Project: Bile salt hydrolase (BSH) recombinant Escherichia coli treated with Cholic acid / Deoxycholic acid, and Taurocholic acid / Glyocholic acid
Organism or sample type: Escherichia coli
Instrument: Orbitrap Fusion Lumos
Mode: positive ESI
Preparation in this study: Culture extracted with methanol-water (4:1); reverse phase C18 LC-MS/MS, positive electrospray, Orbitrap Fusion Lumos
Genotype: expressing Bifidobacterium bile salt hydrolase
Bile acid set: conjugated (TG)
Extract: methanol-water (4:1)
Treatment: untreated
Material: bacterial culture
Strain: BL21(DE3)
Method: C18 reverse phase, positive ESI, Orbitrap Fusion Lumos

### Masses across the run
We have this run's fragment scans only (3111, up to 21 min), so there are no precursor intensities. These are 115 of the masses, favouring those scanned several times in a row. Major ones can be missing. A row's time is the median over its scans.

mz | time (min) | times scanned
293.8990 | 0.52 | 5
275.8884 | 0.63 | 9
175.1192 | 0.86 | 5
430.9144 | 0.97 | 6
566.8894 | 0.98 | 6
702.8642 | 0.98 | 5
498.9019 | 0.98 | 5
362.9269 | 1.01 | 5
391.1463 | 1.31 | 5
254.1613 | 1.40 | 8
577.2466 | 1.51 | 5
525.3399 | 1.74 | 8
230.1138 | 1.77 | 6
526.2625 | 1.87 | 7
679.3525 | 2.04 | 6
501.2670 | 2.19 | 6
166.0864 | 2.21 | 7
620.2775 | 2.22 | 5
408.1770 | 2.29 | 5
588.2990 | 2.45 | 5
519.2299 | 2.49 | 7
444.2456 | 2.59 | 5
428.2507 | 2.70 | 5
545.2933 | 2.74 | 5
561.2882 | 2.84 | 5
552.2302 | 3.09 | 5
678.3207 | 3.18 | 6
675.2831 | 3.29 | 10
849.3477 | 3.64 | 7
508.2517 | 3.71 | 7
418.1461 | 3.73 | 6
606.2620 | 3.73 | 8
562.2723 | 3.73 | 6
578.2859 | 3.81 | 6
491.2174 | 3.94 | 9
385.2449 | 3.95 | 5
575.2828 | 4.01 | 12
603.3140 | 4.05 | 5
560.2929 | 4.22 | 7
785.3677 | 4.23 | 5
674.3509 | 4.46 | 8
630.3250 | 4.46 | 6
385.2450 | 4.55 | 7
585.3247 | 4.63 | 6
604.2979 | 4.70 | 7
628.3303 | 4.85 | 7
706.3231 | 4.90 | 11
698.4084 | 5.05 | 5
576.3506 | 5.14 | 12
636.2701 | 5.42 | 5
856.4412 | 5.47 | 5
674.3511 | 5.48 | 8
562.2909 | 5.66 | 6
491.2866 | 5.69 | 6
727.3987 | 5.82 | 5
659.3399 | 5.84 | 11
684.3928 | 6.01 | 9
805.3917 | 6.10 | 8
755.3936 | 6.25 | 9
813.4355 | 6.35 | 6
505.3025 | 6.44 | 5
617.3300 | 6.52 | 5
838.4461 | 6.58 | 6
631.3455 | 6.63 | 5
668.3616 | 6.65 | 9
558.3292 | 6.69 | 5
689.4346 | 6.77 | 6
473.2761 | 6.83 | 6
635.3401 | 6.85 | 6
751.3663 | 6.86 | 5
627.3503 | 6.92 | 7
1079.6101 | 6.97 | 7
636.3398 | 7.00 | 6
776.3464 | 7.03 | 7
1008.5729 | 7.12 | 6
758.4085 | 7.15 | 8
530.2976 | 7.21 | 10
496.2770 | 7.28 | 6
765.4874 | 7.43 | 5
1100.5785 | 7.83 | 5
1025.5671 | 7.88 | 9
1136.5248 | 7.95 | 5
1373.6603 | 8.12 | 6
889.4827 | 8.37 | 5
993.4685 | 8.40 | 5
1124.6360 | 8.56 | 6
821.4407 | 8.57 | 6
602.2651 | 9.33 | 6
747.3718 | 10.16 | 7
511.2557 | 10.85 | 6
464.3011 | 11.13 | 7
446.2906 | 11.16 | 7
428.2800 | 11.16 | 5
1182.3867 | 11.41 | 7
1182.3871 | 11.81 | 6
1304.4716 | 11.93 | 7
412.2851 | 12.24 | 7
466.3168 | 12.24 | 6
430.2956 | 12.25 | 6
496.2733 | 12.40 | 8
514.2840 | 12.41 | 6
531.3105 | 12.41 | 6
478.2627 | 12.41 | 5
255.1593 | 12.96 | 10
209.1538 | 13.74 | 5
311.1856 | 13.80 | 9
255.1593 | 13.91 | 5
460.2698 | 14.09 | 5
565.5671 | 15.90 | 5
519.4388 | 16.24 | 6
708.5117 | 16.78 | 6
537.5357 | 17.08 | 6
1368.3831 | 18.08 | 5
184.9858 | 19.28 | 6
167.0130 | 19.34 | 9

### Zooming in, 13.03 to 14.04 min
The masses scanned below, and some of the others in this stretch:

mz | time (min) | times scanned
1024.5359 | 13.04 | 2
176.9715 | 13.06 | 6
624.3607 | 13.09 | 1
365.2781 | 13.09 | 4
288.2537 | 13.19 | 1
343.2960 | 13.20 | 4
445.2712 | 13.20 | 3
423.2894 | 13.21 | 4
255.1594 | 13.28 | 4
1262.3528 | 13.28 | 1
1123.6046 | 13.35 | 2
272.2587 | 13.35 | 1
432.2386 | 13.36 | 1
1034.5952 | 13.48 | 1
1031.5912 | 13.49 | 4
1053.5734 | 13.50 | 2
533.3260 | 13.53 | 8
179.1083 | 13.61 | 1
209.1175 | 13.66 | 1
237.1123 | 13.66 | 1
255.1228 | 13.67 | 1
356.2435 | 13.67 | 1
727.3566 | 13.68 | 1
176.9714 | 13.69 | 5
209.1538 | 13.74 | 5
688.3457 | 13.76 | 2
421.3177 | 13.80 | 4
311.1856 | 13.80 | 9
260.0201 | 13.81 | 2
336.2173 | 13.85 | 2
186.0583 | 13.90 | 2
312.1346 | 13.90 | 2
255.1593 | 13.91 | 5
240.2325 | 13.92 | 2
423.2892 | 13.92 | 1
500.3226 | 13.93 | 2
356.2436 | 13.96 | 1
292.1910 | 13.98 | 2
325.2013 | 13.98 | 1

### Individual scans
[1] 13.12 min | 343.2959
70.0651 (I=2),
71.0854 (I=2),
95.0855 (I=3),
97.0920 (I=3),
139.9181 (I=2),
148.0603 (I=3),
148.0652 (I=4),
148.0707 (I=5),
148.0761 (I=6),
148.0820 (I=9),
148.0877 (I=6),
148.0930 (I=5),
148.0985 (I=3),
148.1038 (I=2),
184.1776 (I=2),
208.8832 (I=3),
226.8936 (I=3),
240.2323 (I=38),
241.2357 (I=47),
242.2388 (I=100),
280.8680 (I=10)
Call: The ion is C19H39N2O3+. Much of the strong signal is not assigned to this ion.

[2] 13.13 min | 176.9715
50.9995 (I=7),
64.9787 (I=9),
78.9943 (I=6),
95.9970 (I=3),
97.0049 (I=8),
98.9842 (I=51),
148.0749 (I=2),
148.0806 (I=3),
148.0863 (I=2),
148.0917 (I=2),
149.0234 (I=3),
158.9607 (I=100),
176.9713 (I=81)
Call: [M+H]+ of CH6O6P2; best candidate, uncertain: Medronic acid, O=P(O)(O)CP(=O)(O)O. Likely class: Organic phosphonic acids and derivatives.
Annotated peaks: 176.9713 precursor; 158.9607 CH5O5P2+ (H2O lost); 97.0049 CH6O3P+ (HPO3 lost)
Ranked candidates for CH6O6P2 [M+H]+: Medronic acid, O=P(O)(O)CP(=O)(O)O: 0.65; something else: 0.35

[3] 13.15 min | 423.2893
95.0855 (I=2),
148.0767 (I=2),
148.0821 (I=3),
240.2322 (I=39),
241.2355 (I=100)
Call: The ion is C20H43N2O5S+.

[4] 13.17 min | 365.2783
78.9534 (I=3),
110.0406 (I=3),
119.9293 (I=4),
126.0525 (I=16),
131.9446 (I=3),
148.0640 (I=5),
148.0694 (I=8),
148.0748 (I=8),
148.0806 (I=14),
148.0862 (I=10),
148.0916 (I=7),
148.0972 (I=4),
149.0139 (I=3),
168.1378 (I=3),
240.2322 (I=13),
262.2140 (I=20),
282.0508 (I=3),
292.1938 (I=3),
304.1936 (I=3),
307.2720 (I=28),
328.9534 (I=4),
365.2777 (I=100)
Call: Tentatively Lauramidopropyl betaine, CCCCCCCCCCCC(=O)NCCC[N+](C)(C)CC(=O)[O-] or a related isomer (C19H38N2O3, [M+Na]+).
Annotated peaks: 365.2777 precursor; 307.2720 C17H36N2NaO+ (C2H2O2 lost); 262.2140 C15H29NNaO+; 240.2322 C15H30NO+; 168.1378 C10H18NO+; 126.0525 C4H9NNaO2+

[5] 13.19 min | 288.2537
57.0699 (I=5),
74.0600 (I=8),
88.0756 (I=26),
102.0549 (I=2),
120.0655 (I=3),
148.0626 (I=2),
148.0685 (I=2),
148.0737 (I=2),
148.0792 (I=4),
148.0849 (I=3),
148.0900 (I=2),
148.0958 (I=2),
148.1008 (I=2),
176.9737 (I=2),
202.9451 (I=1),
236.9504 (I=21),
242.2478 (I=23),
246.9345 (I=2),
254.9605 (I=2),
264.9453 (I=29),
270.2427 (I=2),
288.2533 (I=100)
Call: The ion is C16H34NO3+. Likely class: Carboxylic acids and derivatives.
Annotated peaks: 288.2533 precursor; 270.2427 C16H32NO2+ (H2O lost); 242.2478 C15H32NO+ (CH2O2 lost); 120.0655 C4H10NO3+; 102.0549 C4H8NO2+; 88.0756 C4H10NO+; 74.0600 C3H8NO+; 57.0699 C4H9+

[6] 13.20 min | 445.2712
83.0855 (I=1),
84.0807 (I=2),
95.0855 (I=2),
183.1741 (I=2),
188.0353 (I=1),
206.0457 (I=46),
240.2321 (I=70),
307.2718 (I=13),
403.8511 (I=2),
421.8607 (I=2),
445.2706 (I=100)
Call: Likely CCCCCCCCCCCC(=O)NCCC[N+](C)(C)CC(O)CS(=O)(=O)[O-] or a close isomer (C20H42N2O5S, [M+Na]+). Likely class: Fatty Acyls.
Annotated peaks: 445.2706 precursor; 307.2718 C17H36N2NaO+; 240.2321 C15H30NO+; 206.0457 C5H13NNaO4S+

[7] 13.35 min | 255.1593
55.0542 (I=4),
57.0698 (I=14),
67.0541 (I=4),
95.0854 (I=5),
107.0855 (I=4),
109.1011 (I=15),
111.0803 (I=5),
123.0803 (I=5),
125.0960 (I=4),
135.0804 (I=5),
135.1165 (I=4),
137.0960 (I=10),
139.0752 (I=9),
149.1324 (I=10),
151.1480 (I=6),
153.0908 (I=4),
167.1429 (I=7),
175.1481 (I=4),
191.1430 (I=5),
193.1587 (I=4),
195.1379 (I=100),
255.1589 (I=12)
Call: The ion is C14H23O4+.
Annotated peaks: 255.1589 precursor; 195.1379 C12H19O2+ (C2H4O2 lost); 193.1587 C13H21O+ (CH2O3 lost); 191.1430 C13H19O+ (CH2O2 + H2O lost); 175.1481 C13H19+ (CH4O4 lost); 167.1429 C11H19O+ (C3H4O3 lost); 151.1480 C11H19+; 149.1324 C11H17+; 139.0752 C8H11O2+; 137.0960 C9H13O+; 135.0804 C9H11O+; 125.0960 C8H13O+; 123.0803 C8H11O+; 111.0803 C7H11O+; 109.1011 C8H13+; 107.0855 C8H11+; 95.0854 C7H11+; 67.0541 C5H7+; 57.0698 C4H9+

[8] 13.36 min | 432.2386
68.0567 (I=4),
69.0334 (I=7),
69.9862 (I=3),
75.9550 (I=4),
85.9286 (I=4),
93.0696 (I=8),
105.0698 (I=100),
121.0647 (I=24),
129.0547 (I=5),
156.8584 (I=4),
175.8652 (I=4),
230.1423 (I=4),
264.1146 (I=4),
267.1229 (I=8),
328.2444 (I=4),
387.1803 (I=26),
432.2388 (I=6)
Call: Tentative composition C24H34NO6+.
Annotated peaks: 432.2388 precursor; 387.1803 C22H27O6+ (C2H7N lost); 267.1229 C14H19O5+; 129.0547 C6H9O3+; 121.0647 C8H9O+; 105.0698 C8H9+; 93.0696 C7H9+; 69.0334 C4H5O+

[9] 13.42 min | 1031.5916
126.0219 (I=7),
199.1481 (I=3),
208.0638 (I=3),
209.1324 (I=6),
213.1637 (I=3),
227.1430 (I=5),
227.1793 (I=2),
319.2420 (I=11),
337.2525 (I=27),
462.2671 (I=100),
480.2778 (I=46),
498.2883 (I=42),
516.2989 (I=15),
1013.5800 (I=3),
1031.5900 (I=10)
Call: The ion is C52H91N2O14S2+. Likely class: Steroids and steroid derivatives.
Annotated peaks: 1031.5900 precursor; 516.2989 C26H46NO7S+; 498.2883 C26H44NO6S+; 480.2778 C26H42NO5S+; 462.2671 C26H40NO4S+; 227.1430 C16H19O+; 126.0219 C2H8NO3S+

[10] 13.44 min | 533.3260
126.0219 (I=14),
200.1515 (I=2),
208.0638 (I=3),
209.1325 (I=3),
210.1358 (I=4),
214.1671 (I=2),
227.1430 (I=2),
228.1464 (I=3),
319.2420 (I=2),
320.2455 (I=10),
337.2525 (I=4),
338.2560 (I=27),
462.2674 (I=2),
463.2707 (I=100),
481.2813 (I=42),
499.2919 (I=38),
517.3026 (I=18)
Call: [M+NH4]+ of C26H45NO7S; best candidate, uncertain: Taurocholic acid, CC(CCC(=O)NCCS(=O)(=O)O)C1CCC2C3C(O)CC4CC(O)CCC4(C)C3CC(O)C12C.
Annotated peaks: 463.2707 C23H43O7S+ (C3H6N2 lost); 338.2560 C19H34N2O3+•; 320.2455 C19H32N2O2+•; 126.0219 C2H8NO3S+
Ranked candidates for C26H45NO7S [M+NH4]+: Taurocholic acid, CC(CCC(=O)NCCS(=O)(=O)O)C1CCC2C3C(O)CC4CC(O)CCC4(C)C3CC(O)C12C: 0.69; something else: 0.31

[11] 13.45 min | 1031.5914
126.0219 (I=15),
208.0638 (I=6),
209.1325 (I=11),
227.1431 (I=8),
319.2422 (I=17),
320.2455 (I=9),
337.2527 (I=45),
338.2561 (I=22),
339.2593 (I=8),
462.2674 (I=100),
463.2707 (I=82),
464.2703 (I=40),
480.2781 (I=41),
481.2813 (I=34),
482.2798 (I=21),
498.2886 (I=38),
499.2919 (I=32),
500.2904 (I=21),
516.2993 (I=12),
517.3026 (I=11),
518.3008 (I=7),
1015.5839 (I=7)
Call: The ion is C52H91N2O14S2+.
Annotated peaks: 516.2993 C26H46NO7S+; 498.2886 C26H44NO6S+; 480.2781 C26H42NO5S+; 463.2707 C27H43O2S2+; 462.2674 C26H40NO4S+; 319.2422 C24H31+; 227.1431 C16H19O+; 208.0638 C7H14NO4S+; 126.0219 C2H8NO3S+

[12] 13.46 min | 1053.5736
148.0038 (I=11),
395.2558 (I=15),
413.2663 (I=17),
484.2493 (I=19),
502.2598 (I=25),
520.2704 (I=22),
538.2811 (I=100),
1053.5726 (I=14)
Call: Elutes with scan 10, and together they fit one molecule, C26H45NO7S, as [M+NH4]+ there and [2M+Na]+ here. The ion is then C52H90N2NaO14S2+.

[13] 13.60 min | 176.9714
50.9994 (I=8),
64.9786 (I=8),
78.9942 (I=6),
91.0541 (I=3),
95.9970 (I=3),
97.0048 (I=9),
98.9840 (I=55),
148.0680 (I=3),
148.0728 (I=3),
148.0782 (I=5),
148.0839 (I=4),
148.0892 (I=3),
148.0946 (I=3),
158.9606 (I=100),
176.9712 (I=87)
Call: [M+H]+ of CH6O6P2; best candidate, uncertain: Medronic acid, O=P(O)(O)CP(=O)(O)O. Likely class: Organic phosphonic acids and derivatives.
Annotated peaks: 176.9712 precursor; 158.9606 CH5O5P2+ (H2O lost); 97.0048 CH6O3P+ (HPO3 lost)
Ranked candidates for CH6O6P2 [M+H]+: Medronic acid, O=P(O)(O)CP(=O)(O)O: 0.64; something else: 0.36

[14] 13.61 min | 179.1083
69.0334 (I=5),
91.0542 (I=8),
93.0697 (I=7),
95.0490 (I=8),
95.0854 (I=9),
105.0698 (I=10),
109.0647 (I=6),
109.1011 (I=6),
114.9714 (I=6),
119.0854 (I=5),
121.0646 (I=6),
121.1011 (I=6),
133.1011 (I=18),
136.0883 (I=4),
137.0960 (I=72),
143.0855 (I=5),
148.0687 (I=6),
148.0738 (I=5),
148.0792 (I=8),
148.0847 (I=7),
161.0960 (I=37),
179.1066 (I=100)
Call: C11H15O2+; most likely C11H14O2 as [M+H]+. No structure assigned.
Annotated peaks: 179.1066 precursor; 161.0960 C11H13O+ (H2O lost); 143.0855 C11H11+ (2 H2O lost); 137.0960 C9H13O+ (C2H2O lost); 133.1011 C10H13+ (CH2O2 lost); 121.1011 C9H13+ (C2H2O2 lost); 121.0646 C8H9O+ (C3H6O lost); 119.0854 C9H11+ (C2H4O2 lost); 109.1011 C8H13+ (C3H2O2 lost); 109.0647 C7H9O+ (C4H6O lost); 105.0698 C8H9+ (C3H6O2 lost); 95.0854 C7H11+ (C4H4O2 lost); 95.0490 C6H7O+ (C5H8O lost); 93.0697 C7H9+ (C4H6O2 lost); 91.0542 C7H7+ (C4H8O2 lost); 69.0334 C4H5O+

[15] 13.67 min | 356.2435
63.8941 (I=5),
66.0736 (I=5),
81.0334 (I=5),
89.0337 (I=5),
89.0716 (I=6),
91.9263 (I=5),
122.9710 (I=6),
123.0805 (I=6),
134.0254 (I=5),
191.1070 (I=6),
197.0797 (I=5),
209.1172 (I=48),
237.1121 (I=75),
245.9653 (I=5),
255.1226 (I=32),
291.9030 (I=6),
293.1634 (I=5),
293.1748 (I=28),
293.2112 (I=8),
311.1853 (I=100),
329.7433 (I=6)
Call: C19H34NO5+; most likely C19H30O5 as [M+NH4]+. No structure assigned.
Annotated peaks: 311.1853 C17H27O5+ (C2H7N lost); 293.2112 C18H29O3+ (CH5NO2 lost); 293.1748 C17H25O4+; 255.1226 C13H19O5+; 209.1172 C12H17O3+; 197.0797 C10H13O4+; 191.1070 C12H15O2+; 123.0805 C8H11O+; 81.0334 C5H5O+

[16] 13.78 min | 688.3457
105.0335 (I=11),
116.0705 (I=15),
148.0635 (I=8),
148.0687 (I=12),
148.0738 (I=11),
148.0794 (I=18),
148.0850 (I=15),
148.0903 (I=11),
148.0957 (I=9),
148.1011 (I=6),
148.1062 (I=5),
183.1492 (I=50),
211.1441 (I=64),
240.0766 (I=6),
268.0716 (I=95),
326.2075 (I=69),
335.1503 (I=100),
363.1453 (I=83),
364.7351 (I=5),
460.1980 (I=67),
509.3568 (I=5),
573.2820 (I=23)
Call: Tentative composition C36H46N7O7+.
Annotated peaks: 573.2820 C31H37N6O5+; 460.1980 C25H26N5O4+; 363.1453 C20H19N4O3+; 335.1503 C19H19N4O2+; 326.2075 C16H28N3O4+; 268.0716 C14H10N3O3+; 240.0766 C13H10N3O2+; 211.1441 C11H19N2O2+; 183.1492 C10H19N2O+; 116.0705 C5H10NO2+; 105.0335 C7H5O+

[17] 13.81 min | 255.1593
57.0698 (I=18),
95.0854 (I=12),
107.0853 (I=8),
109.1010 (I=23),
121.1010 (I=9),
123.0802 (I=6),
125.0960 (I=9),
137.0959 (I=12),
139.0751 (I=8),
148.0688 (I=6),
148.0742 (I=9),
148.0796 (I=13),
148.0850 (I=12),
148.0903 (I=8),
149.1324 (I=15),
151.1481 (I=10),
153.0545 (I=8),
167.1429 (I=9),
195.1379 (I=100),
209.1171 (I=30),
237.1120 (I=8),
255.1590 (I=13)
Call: C14H23O4+; most likely C14H22O4 as [M+H]+. No structure assigned.
Annotated peaks: 255.1590 precursor; 209.1171 C12H17O3+ (C2H6O lost); 195.1379 C12H19O2+ (C2H4O2 lost); 167.1429 C11H19O+ (C3H4O3 lost); 153.0545 C8H9O3+; 151.1481 C11H19+; 149.1324 C11H17+; 139.0751 C8H11O2+; 137.0959 C9H13O+; 125.0960 C8H13O+; 123.0802 C8H11O+; 121.1010 C9H13+; 109.1010 C8H13+; 107.0853 C8H11+; 95.0854 C7H11+; 57.0698 C4H9+

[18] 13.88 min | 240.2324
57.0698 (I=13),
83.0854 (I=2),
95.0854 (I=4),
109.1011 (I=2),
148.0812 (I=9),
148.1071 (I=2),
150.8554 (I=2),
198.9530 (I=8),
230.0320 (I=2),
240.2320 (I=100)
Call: Tentative composition C15H30NO+. May be an in-source fragment.

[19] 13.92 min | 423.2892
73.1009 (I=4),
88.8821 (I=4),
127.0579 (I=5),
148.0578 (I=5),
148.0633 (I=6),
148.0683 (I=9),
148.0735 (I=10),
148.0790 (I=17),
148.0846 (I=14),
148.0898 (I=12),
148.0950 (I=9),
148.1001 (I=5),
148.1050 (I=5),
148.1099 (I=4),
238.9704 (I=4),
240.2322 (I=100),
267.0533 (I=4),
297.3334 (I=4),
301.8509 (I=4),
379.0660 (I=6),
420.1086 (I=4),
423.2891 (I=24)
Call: Likely CCCCCCCCCCCC(=O)NCCC[N+](C)(C)CC(O)CS(=O)(=O)[O-] or a close isomer (C20H42N2O5S, [M+H]+).
Annotated peaks: 423.2891 precursor; 240.2322 C15H30NO+; 127.0579 C7H11S+

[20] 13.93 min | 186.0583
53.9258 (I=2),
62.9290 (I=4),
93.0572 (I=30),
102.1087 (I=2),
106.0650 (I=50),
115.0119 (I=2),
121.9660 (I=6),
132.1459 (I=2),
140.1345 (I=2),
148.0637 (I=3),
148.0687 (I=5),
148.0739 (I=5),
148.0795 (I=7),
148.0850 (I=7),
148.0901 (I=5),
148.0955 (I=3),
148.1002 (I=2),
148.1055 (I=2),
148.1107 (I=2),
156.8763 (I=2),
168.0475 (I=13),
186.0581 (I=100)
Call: Tentative composition C8H12NO2S+. The call may need more than this one scan.
Annotated peaks: 186.0581 precursor; 168.0475 C8H10NOS+ (H2O lost); 106.0650 C7H8N+ (CH4O2S lost); 93.0572 C6H7N+•

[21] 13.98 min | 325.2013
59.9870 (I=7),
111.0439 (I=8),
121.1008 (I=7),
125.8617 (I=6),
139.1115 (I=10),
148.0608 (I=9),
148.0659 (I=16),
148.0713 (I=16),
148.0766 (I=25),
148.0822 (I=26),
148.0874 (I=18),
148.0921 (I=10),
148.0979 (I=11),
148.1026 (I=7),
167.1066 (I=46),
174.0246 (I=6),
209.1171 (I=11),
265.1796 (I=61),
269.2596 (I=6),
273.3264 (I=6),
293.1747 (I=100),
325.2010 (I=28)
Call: C18H29O5+; most likely C18H28O5 as [M+H]+. No structure assigned.
Annotated peaks: 325.2010 precursor; 293.1747 C17H25O4+ (CH4O lost); 265.1796 C16H25O3+ (C2H4O2 lost); 209.1171 C12H17O3+; 167.1066 C10H15O2+; 139.1115 C9H15O+; 121.1008 C9H13+; 111.0439 C6H7O2+

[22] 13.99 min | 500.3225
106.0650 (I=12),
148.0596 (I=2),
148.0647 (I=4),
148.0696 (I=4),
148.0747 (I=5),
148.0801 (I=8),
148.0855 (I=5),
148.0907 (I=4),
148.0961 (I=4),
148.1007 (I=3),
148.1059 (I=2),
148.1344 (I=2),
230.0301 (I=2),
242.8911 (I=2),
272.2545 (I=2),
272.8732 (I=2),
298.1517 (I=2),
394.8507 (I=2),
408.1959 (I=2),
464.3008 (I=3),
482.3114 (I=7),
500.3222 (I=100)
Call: Precursor loses H2O to 482.3114, 2 H2O to 464.3008. By mass alone: 106.0650 C7H8N+.

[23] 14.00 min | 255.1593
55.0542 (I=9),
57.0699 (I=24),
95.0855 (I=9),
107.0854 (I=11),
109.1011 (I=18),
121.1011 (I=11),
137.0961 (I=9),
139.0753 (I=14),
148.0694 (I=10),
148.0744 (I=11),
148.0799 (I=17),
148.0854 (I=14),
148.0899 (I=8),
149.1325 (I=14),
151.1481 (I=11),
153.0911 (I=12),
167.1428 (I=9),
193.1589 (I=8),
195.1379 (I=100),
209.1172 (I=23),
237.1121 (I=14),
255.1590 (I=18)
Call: C14H23O4+; most likely C14H22O4 as [M+H]+. No structure assigned.
Annotated peaks: 255.1590 precursor; 209.1172 C12H17O3+ (C2H6O lost); 195.1379 C12H19O2+ (C2H4O2 lost); 193.1589 C13H21O+ (CH2O3 lost); 167.1428 C11H19O+ (C3H4O3 lost); 153.0911 C9H13O2+; 151.1481 C11H19+; 149.1325 C11H17+; 139.0753 C8H11O2+; 137.0961 C9H13O+; 121.1011 C9H13+; 109.1011 C8H13+; 107.0854 C8H11+; 95.0855 C7H11+; 57.0699 C4H9+; 55.0542 C4H7+

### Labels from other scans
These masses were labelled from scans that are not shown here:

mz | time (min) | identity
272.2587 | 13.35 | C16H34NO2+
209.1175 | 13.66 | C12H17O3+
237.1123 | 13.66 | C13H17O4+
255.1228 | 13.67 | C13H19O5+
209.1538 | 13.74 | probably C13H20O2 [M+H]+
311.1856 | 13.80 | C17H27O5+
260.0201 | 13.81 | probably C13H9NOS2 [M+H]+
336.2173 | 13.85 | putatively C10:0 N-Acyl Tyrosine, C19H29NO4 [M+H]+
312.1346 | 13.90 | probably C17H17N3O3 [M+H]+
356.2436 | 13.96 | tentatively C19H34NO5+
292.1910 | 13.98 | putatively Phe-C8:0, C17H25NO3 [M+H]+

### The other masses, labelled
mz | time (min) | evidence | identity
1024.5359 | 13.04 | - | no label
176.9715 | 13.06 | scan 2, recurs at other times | tentatively Medronic acid, CH6O6P2 [M+H]+ (perhaps background, or a peak's tail)
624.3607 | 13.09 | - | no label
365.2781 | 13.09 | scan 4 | tentatively Lauramidopropyl betaine or an isomer, C19H38N2O3 [M+Na]+, usually a lab contaminant
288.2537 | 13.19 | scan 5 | C16H34NO3+
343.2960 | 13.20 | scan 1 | probably C19H39N2O3+ (the spectrum may be mixed)
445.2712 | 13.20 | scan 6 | likely CCCCCCCCCCCC(=O)NCCC[N+](C)(C)CC(O)CS(=O)(=O)[O-] or an isomer, C20H42N2O5S [M+Na]+, usually a lab contaminant
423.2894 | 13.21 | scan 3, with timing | probably [M+H]+ of the molecule that gives 445.2712 (C20H42N2O5S), usually a lab contaminant
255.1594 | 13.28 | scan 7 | C14H23O4+
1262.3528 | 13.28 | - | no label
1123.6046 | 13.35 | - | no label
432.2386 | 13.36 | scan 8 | tentatively C24H34NO6+
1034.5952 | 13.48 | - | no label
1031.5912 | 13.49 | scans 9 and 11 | C52H91N2O14S2+
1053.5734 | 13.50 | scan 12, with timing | probably [2M+Na]+ of the molecule that gives 533.3260 (tentatively Taurocholic acid)
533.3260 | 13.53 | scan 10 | tentatively Taurocholic acid, C26H45NO7S [M+NH4]+
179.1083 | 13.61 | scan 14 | probably C11H14O2 [M+H]+
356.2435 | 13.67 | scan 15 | probably C19H30O5 [M+NH4]+
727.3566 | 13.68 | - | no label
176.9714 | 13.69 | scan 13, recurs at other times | tentatively Medronic acid, CH6O6P2 [M+H]+ (perhaps background, or a peak's tail)
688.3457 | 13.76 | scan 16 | tentatively C36H46N7O7+
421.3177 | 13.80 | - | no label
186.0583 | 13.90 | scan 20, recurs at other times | tentatively C8H12NO2S+ (perhaps background, or a peak's tail)
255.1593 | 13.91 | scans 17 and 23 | probably C14H22O4 [M+H]+
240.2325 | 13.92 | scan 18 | tentatively C15H30NO+
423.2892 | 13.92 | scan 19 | likely CCCCCCCCCCCC(=O)NCCC[N+](C)(C)CC(O)CS(=O)(=O)[O-] or an isomer, C20H42N2O5S [M+H]+, usually a lab contaminant
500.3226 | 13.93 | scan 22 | no label
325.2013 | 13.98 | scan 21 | probably C18H28O5 [M+H]+

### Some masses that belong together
- At 13.20 min, 2 masses probably come from one molecule, likely CCCCCCCCCCCC(=O)NCCC[N+](C)(C)CC(O)CS(=O)(=O)[O-] or an isomer (C20H42N2O5S), usually a lab contaminant: 445.2712 [M+Na]+ and 423.2894 [M+H]+.
- At 13.53 min, 2 masses probably come from one molecule, tentatively Taurocholic acid (C26H45NO7S): 533.3260 [M+NH4]+ and 1053.5734 [2M+Na]+.